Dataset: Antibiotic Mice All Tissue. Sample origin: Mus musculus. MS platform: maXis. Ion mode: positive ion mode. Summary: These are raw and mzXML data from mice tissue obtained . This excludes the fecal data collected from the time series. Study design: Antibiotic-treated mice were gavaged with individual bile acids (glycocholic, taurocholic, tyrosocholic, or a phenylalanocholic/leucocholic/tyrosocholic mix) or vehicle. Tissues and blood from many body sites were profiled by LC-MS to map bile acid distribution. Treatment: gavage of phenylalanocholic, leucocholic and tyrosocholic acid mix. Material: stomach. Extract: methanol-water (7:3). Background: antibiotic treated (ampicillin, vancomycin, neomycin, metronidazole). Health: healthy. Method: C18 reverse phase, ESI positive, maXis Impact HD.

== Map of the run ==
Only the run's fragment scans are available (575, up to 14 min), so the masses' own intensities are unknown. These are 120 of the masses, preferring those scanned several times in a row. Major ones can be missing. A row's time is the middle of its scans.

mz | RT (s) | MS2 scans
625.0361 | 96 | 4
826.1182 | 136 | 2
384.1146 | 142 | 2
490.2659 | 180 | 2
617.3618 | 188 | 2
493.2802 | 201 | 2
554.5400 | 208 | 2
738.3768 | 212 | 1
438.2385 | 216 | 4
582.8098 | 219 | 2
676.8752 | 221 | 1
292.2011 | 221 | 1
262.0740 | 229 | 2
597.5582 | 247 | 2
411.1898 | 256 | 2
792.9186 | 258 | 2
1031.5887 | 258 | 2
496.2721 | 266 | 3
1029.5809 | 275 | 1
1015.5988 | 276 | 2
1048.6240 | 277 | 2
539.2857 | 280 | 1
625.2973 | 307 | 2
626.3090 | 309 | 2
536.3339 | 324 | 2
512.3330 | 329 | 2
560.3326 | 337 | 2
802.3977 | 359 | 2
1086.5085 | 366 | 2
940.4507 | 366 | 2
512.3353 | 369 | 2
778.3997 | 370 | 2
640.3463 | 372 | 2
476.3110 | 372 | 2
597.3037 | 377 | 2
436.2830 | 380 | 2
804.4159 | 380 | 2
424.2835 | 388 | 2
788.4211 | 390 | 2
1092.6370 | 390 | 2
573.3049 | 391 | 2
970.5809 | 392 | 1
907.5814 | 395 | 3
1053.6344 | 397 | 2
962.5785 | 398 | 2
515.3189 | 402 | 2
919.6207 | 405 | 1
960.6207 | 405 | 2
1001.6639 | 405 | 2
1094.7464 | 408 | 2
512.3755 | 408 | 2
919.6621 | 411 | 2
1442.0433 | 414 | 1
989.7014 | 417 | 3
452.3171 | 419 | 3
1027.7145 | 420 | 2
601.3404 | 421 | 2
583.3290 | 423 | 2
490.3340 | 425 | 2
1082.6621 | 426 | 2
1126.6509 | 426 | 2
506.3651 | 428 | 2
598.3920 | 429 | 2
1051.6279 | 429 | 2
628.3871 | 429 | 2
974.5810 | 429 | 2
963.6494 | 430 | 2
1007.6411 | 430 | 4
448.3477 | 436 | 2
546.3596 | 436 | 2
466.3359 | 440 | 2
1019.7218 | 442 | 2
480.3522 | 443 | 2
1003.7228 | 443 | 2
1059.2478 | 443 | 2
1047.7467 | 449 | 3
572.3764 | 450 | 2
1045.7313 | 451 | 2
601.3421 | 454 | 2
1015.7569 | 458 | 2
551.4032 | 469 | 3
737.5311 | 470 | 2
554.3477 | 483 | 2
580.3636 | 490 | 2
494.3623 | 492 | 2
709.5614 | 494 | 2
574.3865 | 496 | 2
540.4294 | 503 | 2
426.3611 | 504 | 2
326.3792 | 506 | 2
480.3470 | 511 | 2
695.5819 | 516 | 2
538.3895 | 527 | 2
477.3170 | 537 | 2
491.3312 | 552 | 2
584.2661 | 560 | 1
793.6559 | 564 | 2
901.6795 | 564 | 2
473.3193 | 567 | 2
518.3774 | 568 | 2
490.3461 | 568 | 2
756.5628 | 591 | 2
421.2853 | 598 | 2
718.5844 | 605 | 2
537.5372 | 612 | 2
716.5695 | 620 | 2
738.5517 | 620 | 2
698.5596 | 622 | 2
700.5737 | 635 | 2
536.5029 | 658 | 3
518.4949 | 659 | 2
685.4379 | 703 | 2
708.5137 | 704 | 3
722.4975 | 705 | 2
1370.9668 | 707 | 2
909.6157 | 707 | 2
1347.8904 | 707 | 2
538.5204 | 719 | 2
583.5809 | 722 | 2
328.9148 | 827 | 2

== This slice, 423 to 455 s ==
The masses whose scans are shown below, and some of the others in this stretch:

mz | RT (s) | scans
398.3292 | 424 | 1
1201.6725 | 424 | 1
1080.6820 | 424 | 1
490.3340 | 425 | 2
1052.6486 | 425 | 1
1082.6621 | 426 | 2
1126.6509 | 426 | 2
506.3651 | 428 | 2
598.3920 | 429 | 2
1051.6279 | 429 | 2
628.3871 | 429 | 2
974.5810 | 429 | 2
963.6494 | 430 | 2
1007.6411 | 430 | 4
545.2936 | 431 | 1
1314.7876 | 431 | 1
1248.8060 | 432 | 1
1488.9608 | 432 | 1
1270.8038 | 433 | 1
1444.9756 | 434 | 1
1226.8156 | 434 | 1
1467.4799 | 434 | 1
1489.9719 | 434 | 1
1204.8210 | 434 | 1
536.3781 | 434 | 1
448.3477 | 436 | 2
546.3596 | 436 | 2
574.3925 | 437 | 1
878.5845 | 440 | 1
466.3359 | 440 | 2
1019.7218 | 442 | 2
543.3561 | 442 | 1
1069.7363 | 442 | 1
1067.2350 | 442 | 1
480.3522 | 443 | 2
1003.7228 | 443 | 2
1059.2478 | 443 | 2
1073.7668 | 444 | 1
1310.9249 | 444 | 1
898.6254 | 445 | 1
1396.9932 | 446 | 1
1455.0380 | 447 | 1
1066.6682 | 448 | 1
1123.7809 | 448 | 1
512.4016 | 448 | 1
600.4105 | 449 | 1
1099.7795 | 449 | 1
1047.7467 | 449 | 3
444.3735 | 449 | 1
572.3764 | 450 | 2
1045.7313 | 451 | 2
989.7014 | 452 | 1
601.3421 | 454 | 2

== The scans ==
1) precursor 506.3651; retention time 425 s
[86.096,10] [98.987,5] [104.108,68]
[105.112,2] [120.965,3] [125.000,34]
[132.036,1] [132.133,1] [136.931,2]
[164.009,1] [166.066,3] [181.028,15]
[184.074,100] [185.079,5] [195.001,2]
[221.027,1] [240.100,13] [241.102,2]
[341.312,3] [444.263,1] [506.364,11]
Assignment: Ion formula C26H53NO6P+; adduct and structure open. (p = 1.00). Likely class: Glycerophospholipids.
Peak formulas, by exact mass: m/z 506.364 C26H53NO6P+ (precursor); m/z 125.000 C2H6O4P+; m/z 104.108 C5H14NO+; m/z 86.096 C5H12N+

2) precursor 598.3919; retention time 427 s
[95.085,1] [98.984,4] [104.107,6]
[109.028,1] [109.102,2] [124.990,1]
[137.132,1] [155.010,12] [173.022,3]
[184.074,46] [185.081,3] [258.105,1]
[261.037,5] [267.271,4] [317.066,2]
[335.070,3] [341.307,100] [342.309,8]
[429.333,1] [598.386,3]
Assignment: Tentatively the lipid LPC 24:5 (C32H56NO7P, [M+H]+). This scan alone may not settle the call. (p = 0.56).
Peak formulas, by exact mass: m/z 598.386 C32H57NO7P+ (precursor); m/z 267.271 C18H35O+; m/z 155.010 C3H8O5P+; m/z 104.107 C5H14NO+

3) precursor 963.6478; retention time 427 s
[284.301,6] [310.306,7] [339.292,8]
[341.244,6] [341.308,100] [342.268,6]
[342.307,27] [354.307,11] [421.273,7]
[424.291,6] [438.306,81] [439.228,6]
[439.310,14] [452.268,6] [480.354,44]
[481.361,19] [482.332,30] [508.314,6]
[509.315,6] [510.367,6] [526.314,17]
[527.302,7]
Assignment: Tentative composition C46H97N2O14P2+. This scan alone may not settle the call. (p = 0.70).
Peak formulas, by exact mass: m/z 310.306 C20H40NO+

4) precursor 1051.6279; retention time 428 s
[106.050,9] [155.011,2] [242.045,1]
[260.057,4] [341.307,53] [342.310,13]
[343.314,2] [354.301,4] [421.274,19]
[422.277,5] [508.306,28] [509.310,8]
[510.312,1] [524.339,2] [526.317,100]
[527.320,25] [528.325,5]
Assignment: Ion formula C48H97N2O18P2+; adduct and structure open. Much of the strong signal is not assigned to this ion.

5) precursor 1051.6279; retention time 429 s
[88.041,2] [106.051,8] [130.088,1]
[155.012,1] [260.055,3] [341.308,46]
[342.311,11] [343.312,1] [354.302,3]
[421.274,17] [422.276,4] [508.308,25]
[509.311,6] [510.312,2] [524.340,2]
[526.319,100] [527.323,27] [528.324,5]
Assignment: Ion formula C48H97N2O18P2+; adduct and structure open. Much of the strong signal is not assigned to this ion.

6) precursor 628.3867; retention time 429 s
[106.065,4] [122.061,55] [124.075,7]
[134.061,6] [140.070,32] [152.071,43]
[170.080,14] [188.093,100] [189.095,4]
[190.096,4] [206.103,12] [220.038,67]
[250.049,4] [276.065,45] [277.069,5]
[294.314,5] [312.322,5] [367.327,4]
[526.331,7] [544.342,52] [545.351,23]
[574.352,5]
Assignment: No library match. Formula candidates: C36H54NO8+, score 0.19.

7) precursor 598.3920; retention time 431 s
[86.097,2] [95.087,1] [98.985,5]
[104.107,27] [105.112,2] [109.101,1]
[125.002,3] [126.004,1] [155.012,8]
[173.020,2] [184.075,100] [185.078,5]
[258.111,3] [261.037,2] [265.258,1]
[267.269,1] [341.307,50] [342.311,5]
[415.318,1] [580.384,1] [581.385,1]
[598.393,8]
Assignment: Tentatively the lipid LPC 24:5 (C32H56NO7P, [M+H]+). (p = 0.55).
Peak formulas, by exact mass: m/z 598.393 C32H57NO7P+ (precursor); m/z 104.107 C5H14NO+; m/z 98.985 H4O4P+

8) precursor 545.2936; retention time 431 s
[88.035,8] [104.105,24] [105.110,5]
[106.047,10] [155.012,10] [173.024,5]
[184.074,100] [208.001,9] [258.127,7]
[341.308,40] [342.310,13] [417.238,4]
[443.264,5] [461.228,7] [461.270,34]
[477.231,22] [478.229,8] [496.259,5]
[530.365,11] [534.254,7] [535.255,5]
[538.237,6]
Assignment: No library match. No confident formula. Mass differences fit C5H8 to 477.231. Small ions: 104.105 C5H14NO+. Possible markers: 104.105 (choline).

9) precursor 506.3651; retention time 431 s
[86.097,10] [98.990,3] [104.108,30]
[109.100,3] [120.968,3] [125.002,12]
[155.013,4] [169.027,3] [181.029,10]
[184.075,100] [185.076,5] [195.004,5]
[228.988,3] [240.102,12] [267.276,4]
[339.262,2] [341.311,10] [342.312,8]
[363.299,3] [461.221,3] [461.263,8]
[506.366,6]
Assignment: Lipid LPC O-18:2 (C26H52NO6P, [M+H]+); chains and positions are not fixed. (p = 0.92).
Peak formulas, by exact mass: m/z 195.004 C5H8O6P+; m/z 104.108 C5H14NO+; m/z 86.097 C5H12N+

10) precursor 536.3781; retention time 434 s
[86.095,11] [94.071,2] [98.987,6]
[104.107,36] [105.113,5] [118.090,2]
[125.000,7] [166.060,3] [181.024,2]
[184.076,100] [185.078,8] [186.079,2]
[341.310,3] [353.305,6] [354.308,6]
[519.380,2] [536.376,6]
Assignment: Tentatively the lipid LPC 19:1 (C27H54NO7P, [M+H]+). (p = 0.53).
Peak formulas, by exact mass: m/z 536.376 C27H55NO7P+ (precursor); m/z 353.305 C22H41O3+ (loss of C5H14NO4P); m/z 184.076 C12H10NO+; m/z 125.000 C2H6O4P+; m/z 104.107 C5H14NO+; m/z 86.095 C5H12N+

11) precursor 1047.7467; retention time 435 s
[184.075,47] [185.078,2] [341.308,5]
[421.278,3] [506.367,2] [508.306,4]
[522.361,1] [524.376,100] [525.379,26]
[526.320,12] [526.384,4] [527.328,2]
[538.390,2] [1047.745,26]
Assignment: Tentative composition C52H109N2O14P2+. This scan alone may not settle the call. Much of the strong signal is not assigned to this ion.

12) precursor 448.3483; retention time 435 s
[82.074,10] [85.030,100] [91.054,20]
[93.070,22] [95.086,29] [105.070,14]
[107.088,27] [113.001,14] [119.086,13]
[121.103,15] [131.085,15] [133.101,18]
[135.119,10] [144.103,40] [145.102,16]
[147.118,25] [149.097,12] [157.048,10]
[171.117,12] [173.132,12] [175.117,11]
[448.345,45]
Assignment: Ion formula C27H46NO4+; adduct and structure open. This scan alone may not settle the call. (p = 0.97).
Peak formulas, by exact mass: m/z 448.345 C27H46NO4+ (precursor); m/z 173.132 C13H17+; m/z 171.117 C13H15+; m/z 157.048 C7H9O4+; m/z 149.097 C10H13O+; m/z 147.118 C11H15+; m/z 145.102 C11H13+; m/z 144.103 C7H14NO2+; m/z 133.101 C10H13+; m/z 131.085 C10H11+; m/z 119.086 C9H11+; m/z 105.070 C8H9+; m/z 95.086 C7H11+; m/z 93.070 C7H9+; m/z 91.054 C7H7+; m/z 85.030 C4H5O2+

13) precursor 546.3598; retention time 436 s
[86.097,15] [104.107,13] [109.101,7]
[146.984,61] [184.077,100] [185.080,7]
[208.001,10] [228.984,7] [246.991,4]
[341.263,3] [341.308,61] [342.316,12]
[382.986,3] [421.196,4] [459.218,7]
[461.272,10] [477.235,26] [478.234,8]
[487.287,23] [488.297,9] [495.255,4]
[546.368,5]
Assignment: Tentative composition C26H54NNaO7P+. (p = 0.87). Likely class: Glycerophospholipids. This scan alone may not settle the call.
Peak formulas, by exact mass: m/z 184.077 C12H10NO+; m/z 146.984 C4H4O4P+; m/z 109.101 C8H13+; m/z 104.107 C5H14NO+; m/z 86.097 C5H12N+

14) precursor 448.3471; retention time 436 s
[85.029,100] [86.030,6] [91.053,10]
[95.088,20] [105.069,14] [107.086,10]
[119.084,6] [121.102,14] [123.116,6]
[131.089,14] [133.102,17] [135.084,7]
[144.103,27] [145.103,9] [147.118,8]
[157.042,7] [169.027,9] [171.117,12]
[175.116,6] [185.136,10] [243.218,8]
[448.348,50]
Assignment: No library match. Formula candidates: C24H50NO4S+, score 0.30; C27H46NO4+, score 0.09. Small ions: 144.103 C7H14NO2+, 121.102 C9H13+, 107.086 C8H11+, 85.029 C4H5O2+.

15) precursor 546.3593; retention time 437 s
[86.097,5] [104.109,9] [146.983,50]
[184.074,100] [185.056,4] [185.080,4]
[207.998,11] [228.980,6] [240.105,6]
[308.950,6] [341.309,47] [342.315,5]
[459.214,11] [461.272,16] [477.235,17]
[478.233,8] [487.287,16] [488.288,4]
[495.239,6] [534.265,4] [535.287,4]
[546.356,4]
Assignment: Tentative composition C28H53NO7P+. (p = 0.59).
Peak formulas, by exact mass: m/z 546.356 C28H53NO7P+ (precursor); m/z 487.287 C25H44O7P+ (loss of C3H9N); m/z 207.998 C5H7NO6P+; m/z 185.056 C5H14O5P+; m/z 146.983 C4H4O4P+; m/z 104.109 C5H14NO+; m/z 86.097 C5H12N+

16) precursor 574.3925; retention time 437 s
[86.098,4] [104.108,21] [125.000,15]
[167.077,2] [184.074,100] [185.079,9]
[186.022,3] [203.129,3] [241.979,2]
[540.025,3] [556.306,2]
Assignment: Ion formula C30H57NO7P+; adduct and structure open. (p = 0.98). Likely class: Glycerophospholipids.
Peak formulas, by exact mass: m/z 125.000 C2H6O4P+; m/z 104.108 C5H14NO+; m/z 86.098 C5H12N+

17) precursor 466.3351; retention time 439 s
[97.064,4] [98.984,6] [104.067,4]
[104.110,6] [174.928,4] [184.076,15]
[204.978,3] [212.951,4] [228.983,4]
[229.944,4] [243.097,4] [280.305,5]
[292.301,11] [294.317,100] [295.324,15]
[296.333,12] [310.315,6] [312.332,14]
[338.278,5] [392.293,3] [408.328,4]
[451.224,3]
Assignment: Tentatively the lipid LPE O-18:1 (C23H48NO6P, [M+H]+). This scan alone may not settle the call. (p = 0.65).
Peak formulas, by exact mass: m/z 338.278 C17H41NO3P+ (loss of C6H8O3); m/z 296.333 C20H42N+ (loss of C3H7O6P); m/z 294.317 C20H40N+ (loss of C3H9O6P); m/z 292.301 C20H38N+; m/z 243.097 C8H20O6P+; m/z 98.984 H4O4P+

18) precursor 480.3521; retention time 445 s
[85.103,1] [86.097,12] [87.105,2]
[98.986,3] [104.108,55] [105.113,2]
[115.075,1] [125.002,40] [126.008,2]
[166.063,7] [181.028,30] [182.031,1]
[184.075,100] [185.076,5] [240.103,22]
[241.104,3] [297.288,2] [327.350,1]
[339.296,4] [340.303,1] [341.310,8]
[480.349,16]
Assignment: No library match. No confident formula. Small ions: 104.108 C5H14NO+, 86.097 C5H12N+. Possible markers: 104.108 (choline).

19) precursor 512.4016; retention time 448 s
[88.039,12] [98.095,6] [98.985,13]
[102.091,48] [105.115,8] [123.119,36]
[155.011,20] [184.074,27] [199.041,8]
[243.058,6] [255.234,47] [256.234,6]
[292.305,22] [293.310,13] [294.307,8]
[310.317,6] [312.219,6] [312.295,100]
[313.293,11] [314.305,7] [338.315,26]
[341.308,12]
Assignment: Tentative composition C29H54NO6+. This scan alone may not settle the call. (p = 0.70).
Ranked candidates for C29H53NO6 [M+H]+: CCCCCCCCCCCCCC(=O)OCCN1C(C)(C)CC(OC(=O)CCC(=O)O)CC1(C)C (in silico), p=11%; not listed, p=89%
Peak formulas, by exact mass: m/z 341.308 C21H41O3+ (loss of C8H13NO3); m/z 314.305 C19H40NO2+ (loss of C10H14O4); m/z 312.219 C17H30NO4+; m/z 255.234 C16H31O2+; m/z 123.119 C9H15+; m/z 102.091 C5H12NO+; m/z 98.095 C6H12N+; m/z 88.039 C3H6NO2+

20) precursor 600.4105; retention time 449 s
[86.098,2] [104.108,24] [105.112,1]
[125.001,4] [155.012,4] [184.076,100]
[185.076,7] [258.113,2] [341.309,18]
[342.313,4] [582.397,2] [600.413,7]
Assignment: Tentatively the lipid LPC 24:4 (C32H58NO7P, [M+H]+). (p = 0.62).
Peak formulas, by exact mass: m/z 184.076 C12H10NO+; m/z 104.108 C5H14NO+

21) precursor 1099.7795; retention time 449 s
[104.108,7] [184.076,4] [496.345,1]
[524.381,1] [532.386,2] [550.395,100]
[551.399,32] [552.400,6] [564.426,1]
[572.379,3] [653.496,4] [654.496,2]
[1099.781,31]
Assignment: Tentative composition C56H113N2O14P2+. This ion alone may not settle the call. Much of the strong signal is not assigned to this ion.

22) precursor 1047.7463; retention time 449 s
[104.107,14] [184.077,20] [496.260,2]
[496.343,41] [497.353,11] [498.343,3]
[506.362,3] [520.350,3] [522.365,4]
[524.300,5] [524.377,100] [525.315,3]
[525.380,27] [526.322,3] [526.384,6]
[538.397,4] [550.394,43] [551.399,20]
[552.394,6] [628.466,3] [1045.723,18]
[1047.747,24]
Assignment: Tentative composition C52H109N2O14P2+. This scan alone may not settle the call. Much of the strong signal is not assigned to this ion.

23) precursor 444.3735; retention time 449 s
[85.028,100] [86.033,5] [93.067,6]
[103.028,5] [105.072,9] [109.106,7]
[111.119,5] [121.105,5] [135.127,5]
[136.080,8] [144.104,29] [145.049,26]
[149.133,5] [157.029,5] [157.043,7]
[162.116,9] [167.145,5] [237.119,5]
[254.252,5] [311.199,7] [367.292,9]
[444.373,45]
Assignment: Tentative composition C25H50NO5+. This scan alone may not settle the call. (p = 0.86).
Peak formulas, by exact mass: m/z 167.145 C11H19O+; m/z 149.133 C11H17+; m/z 145.049 C6H9O4+; m/z 85.028 C4H5O2+

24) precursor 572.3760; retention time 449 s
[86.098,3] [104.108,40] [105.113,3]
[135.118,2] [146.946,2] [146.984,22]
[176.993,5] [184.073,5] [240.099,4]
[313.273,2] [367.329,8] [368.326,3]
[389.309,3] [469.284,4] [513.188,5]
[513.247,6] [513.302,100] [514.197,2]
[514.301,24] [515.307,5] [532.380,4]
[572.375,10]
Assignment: Ion formula C28H56NNaO7P+; adduct and structure open. This scan alone may not settle the call. Much of the strong signal is not assigned to this ion.

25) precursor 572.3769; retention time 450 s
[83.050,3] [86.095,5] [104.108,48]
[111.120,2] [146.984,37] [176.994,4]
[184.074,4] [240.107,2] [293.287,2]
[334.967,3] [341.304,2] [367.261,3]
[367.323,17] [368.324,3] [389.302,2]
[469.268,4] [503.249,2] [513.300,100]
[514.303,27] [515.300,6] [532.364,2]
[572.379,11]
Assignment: C28H56NNaO7P+; most likely C28H56NO7P as [M+Na]+. No structure assigned. (p = 0.93).
Peak formulas, by exact mass: m/z 513.300 C25H47NaO7P+ (loss of C3H9N); m/z 469.268 C23H43NaO6P+ (loss of C5H13NO); m/z 146.984 C4H4O4P+; m/z 104.108 C5H14NO+; m/z 86.095 C5H12N+

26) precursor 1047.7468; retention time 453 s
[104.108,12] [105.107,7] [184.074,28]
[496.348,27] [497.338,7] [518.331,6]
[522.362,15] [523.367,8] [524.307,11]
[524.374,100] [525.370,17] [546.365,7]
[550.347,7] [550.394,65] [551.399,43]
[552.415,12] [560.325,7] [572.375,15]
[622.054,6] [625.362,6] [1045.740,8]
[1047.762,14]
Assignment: Tentative composition C52H109N2O14P2+. This ion alone may not settle the call. Much of the strong signal is not assigned to this ion.

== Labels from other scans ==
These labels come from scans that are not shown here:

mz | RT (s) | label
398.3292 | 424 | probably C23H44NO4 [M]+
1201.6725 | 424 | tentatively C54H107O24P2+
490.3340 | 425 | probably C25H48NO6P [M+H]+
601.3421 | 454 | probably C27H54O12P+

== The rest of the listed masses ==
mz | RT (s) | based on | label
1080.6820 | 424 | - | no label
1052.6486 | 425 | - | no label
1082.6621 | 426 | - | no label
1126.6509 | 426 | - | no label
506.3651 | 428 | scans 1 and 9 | LPC O-18:2, C26H52NO6P [M+H]+
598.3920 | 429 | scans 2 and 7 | tentatively LPC 24:5, C32H56NO7P [M+H]+
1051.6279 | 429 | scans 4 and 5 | probably C48H97N2O18P2+ (the spectrum may be mixed)
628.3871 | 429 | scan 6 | no label
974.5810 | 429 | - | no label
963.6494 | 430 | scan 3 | tentatively C46H97N2O14P2+
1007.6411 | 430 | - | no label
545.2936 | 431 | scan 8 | no label
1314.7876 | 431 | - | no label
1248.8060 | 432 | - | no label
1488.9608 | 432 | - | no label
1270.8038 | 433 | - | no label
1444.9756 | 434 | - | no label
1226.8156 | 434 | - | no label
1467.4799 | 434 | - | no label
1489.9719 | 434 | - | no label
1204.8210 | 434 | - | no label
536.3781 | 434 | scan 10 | tentatively LPC 19:1, C27H54NO7P [M+H]+
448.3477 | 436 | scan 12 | probably C27H46NO4+
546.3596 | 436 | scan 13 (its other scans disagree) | tentatively C26H54NNaO7P+
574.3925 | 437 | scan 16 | C30H57NO7P+
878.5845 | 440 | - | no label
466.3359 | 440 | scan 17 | tentatively LPE O-18:1, C23H48NO6P [M+H]+
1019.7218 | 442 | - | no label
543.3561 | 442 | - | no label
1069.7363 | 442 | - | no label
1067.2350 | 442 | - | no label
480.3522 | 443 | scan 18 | no label
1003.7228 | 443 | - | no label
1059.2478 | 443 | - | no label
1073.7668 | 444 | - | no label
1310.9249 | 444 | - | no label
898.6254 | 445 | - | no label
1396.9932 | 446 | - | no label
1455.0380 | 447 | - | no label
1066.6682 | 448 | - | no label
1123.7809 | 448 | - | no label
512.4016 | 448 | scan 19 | tentatively C29H54NO6+
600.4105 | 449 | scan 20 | tentatively LPC 24:4, C32H58NO7P [M+H]+
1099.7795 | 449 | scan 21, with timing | probably [2M+H]+ of the molecule that gives 572.3764 (C28H56NO7P)
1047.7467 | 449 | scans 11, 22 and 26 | tentatively C52H109N2O14P2+ (the spectrum may be mixed)
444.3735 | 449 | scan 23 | tentatively C25H50NO5+
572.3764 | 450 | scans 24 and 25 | probably C28H56NO7P [M+Na]+
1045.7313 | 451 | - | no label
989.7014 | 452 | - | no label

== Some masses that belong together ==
- At 450 s, 2 masses probably come from one molecule, C28H56NO7P: 572.3764 [M+Na]+ and 1099.7795 [2M+H]+.